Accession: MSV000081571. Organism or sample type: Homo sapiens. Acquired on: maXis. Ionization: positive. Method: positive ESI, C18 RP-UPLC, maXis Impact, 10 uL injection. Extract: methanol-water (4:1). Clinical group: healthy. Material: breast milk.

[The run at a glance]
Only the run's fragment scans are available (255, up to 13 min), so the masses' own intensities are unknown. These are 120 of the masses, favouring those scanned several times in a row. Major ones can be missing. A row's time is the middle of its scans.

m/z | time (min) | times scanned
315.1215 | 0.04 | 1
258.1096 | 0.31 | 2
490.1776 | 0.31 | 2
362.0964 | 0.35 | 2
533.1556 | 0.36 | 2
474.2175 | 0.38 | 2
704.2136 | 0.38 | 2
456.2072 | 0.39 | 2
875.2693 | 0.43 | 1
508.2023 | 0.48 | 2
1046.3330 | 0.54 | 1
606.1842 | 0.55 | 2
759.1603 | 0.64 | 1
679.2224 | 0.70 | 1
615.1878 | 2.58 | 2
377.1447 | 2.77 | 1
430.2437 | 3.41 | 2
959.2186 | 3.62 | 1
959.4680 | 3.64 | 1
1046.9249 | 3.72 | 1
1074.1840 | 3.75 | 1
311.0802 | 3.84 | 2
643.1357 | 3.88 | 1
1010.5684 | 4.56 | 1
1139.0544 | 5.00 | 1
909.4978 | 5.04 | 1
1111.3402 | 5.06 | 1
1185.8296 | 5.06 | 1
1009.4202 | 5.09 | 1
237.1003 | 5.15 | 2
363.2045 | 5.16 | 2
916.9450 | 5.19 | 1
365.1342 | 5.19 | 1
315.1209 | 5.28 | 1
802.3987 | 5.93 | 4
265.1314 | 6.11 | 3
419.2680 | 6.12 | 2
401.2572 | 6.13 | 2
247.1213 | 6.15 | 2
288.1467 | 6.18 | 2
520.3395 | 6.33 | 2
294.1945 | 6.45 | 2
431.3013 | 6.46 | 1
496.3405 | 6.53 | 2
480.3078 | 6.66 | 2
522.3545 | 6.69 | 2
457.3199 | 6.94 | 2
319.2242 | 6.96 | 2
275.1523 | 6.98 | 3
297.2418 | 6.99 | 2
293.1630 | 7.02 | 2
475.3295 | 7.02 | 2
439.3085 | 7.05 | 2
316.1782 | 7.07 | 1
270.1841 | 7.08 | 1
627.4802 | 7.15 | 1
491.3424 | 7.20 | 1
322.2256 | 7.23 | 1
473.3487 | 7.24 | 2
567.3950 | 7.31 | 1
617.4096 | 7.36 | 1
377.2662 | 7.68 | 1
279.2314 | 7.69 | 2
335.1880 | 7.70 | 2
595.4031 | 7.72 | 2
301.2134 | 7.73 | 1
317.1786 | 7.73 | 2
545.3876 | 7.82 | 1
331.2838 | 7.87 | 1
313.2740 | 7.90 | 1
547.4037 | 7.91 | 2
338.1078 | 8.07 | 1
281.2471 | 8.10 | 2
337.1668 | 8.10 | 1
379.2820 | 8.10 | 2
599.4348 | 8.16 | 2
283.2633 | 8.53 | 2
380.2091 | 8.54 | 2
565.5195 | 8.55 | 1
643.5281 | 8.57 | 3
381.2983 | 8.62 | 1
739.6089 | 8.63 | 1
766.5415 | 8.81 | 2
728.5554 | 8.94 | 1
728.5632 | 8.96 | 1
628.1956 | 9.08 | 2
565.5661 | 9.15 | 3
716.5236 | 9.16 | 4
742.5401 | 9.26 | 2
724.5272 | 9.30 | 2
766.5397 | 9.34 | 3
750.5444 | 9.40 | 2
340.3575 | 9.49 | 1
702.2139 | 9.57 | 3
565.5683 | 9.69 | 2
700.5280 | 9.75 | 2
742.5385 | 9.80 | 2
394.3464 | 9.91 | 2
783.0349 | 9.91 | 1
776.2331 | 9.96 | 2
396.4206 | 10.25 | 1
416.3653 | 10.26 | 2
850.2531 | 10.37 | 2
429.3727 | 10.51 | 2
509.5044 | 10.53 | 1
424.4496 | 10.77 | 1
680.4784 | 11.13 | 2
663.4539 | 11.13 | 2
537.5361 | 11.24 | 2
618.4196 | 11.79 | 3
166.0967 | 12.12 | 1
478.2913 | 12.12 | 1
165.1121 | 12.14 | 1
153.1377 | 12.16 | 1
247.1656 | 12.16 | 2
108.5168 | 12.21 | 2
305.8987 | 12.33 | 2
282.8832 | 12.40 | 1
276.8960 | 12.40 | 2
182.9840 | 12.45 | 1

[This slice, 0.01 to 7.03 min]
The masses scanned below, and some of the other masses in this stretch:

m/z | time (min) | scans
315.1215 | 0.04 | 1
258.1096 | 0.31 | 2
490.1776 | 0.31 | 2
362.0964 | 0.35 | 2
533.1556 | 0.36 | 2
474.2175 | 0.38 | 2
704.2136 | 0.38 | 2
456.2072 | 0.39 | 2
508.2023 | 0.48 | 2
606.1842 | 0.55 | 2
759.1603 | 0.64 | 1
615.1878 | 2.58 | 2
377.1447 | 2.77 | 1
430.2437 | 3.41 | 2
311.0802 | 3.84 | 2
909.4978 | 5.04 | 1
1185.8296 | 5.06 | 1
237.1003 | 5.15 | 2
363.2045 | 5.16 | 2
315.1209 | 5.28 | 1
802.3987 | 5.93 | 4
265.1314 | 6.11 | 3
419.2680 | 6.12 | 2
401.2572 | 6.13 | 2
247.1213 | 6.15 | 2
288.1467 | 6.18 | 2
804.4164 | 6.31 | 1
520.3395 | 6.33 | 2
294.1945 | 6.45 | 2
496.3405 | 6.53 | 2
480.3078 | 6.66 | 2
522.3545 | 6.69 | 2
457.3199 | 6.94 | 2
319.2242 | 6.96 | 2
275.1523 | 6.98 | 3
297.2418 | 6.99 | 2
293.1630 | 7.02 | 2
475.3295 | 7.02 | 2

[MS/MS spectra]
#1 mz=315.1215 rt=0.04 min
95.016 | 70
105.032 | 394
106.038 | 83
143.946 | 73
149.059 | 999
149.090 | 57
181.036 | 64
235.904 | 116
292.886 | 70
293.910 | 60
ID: [M+H]+ of C18H18O5; probably Diethylene glycol dibenzoate, O=C(OCCOCCOC(=O)c1ccccc1)c1ccccc1 or a near isomer.
Peak formulas, by exact mass:
- m/z 149.059 C9H9O2+
Candidates for C18H18O5 [M+H]+, with the chance of each:
- Diethylene glycol dibenzoate, O=C(OCCOCCOC(=O)c1ccccc1)c1ccccc1 0.44
- not listed 0.56

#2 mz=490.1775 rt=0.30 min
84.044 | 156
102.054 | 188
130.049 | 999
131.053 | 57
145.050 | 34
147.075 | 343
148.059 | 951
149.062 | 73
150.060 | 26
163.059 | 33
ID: Likely magnesium adduct ion: MgC17H30N4O11+.

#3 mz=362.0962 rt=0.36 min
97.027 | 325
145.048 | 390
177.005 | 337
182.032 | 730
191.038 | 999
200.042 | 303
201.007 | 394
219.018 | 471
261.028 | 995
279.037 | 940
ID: Mass differences fit C6H10O5 to 200.042, C6H12O6 to 182.032.

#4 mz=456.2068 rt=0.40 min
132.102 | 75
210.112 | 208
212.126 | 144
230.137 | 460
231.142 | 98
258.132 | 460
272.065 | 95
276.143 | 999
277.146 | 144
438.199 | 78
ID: The ion is C18H34NO12+. This scan alone may not settle the call.

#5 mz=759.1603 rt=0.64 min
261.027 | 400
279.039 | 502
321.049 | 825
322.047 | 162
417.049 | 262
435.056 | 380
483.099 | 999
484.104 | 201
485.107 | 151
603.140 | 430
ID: Mass differences fit C12H20O10 to 435.056.

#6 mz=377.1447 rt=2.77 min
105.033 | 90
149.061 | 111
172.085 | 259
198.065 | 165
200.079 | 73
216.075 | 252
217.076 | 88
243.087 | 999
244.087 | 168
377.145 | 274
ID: Likely Riboflavin, Cc1cc2nc3c(=O)[nH]c(=O)nc-3n(CC(O)C(O)C(O)CO)c2cc1C (C17H20N4O6, [M+H]+). Class: Pteridines and derivatives.
Peak formulas, by exact mass:
- m/z 105.033 C7H5O+
- m/z 216.075 C8H12N2O5+•
- m/z 244.087 C16H10N3+
- m/z 377.145 C17H21N4O6+ precursor
Candidates for C17H20N4O6 [M+H]+, with the chance of each:
- Riboflavin, Cc1cc2nc3c(=O)[nH]c(=O)nc-3n(CC(O)C(O)C(O)CO)c2cc1C 0.88
- not listed 0.12

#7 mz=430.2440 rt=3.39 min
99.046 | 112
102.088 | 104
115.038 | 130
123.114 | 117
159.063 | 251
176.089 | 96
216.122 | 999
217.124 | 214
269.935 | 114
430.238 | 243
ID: Ion formula probably C21H36NO8+.

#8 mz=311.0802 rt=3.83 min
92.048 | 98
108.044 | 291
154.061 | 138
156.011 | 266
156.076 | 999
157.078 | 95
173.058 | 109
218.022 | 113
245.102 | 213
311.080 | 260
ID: Likely Sulfadimethoxine, COc1cc(NS(=O)(=O)c2ccc(N)cc2)nc(OC)n1 (C12H14N4O4S, [M+H]+). Class: Benzene and substituted derivatives.
Peak formulas, by exact mass:
- m/z 108.044 C6H6NO+
- m/z 154.061 C6H8N3O2+ from *Nc1cc(OC)nc(OC)n1
- m/z 156.011 C6H6NO2S+ from *S(=O)(=O)c1ccc(N)cc1
- m/z 156.076 C6H10N3O2+ from *Nc1cc(OC)nc(OC)n1
- m/z 173.058 C9H7N3O+•
- m/z 218.022 C6H8N3O4S+ from *S(=O)(=O)Nc1cc(OC)nc(OC)n1
- m/z 245.102 C12H13N4O2+ (H2O2S lost)
- m/z 311.080 C12H15N4O4S+ precursor
Candidates for C12H14N4O4S [M+H]+, with the chance of each:
- Sulfadimethoxine, COc1cc(NS(=O)(=O)c2ccc(N)cc2)nc(OC)n1 0.78
- sulphamoprine, COc1cc(OC)nc(NS(=O)(=O)c2ccc(N)cc2)n1 0.09
- Sulfadoxine, COc1ncnc(NS(=O)(=O)c2ccc(N)cc2)c1OC 0.05
- not listed 0.08

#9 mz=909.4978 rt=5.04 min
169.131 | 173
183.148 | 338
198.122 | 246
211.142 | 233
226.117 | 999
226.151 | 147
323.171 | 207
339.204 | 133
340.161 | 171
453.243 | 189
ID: Unknown.

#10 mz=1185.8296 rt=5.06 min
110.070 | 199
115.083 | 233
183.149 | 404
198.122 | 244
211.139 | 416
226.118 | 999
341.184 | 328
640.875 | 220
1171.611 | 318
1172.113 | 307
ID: Not annotated.

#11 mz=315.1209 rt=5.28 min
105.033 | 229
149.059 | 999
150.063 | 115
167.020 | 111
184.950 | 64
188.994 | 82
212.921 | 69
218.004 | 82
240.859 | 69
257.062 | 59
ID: Tentatively Diethylene glycol dibenzoate, O=C(OCCOCCOC(=O)c1ccccc1)c1ccccc1 or a related isomer (C18H18O5, [M+H]+). This scan alone may not settle the call.
Peak formulas, by exact mass:
- m/z 105.033 C7H5O+
- m/z 149.059 C9H9O2+
Candidates for C18H18O5 [M+H]+, with the chance of each:
- Diethylene glycol dibenzoate, O=C(OCCOCCOC(=O)c1ccccc1)c1ccccc1 0.43
- 2-[2-(2-benzoyloxyethoxy)ethyl]benzoic acid, O=C(OCCOCCc1ccccc1C(=O)O)c1ccccc1 0.03
- not listed 0.54

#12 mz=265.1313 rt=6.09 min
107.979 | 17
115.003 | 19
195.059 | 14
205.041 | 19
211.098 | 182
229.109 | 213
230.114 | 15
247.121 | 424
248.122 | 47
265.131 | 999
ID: Mass differences fit H2O to 247.121, 2 H2O to 229.109. Candidate ion formulas, none certain: C10H22N2O4P+ 0.87. Top candidate: [M+H]+ of C10H21N2O4P.

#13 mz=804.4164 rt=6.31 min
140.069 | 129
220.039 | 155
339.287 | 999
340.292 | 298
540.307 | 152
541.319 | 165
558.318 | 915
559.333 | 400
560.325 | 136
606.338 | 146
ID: Not annotated.

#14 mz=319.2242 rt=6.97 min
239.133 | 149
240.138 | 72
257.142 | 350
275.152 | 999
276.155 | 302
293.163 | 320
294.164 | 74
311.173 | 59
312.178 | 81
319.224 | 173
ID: Ion formula probably C18H32NaO3+. This ion alone may not settle the call. Much of the strong signal is not assigned to this ion.

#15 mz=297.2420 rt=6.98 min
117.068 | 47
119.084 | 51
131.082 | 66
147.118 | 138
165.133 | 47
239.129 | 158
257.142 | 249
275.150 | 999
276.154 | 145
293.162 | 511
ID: The ion is C18H33O3+. This scan alone may not settle the call. Much of the strong signal is not assigned to this ion.

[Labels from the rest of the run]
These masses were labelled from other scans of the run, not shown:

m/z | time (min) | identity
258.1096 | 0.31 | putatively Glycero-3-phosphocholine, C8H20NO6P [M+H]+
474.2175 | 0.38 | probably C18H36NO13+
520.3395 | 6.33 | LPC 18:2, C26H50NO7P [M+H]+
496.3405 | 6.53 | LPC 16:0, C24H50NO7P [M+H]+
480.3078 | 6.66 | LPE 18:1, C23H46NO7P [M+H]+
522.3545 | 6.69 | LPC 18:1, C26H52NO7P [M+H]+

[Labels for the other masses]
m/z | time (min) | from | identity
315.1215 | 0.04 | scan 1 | likely Diethylene glycol dibenzoate or an isomer, C18H18O5 [M+H]+, usually a lab contaminant
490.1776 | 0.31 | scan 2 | probably a magnesium adduct ion
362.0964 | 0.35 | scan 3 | no label
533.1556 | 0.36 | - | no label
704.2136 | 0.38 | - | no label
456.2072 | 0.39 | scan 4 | probably C18H34NO12+
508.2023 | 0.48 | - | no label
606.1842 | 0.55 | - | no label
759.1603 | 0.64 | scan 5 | no label
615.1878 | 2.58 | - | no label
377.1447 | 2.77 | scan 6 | likely Riboflavin, C17H20N4O6 [M+H]+
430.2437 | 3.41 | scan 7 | tentatively C21H36NO8+
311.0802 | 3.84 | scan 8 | likely Sulfadimethoxine, C12H14N4O4S [M+H]+, often an added standard
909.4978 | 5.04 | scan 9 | no label
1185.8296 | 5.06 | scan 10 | no label
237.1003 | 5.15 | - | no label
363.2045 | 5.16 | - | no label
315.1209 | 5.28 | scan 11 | tentatively Diethylene glycol dibenzoate or an isomer, C18H18O5 [M+H]+, usually a lab contaminant
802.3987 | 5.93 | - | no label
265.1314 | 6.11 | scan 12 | no label
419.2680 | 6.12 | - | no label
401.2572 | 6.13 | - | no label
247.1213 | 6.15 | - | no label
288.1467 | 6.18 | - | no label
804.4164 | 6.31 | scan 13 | no label
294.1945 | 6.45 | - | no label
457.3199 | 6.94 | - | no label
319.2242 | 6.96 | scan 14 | tentatively C18H32NaO3+ (the spectrum may be mixed)
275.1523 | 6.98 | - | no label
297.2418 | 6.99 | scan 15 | probably C18H33O3+ (the spectrum may be mixed)
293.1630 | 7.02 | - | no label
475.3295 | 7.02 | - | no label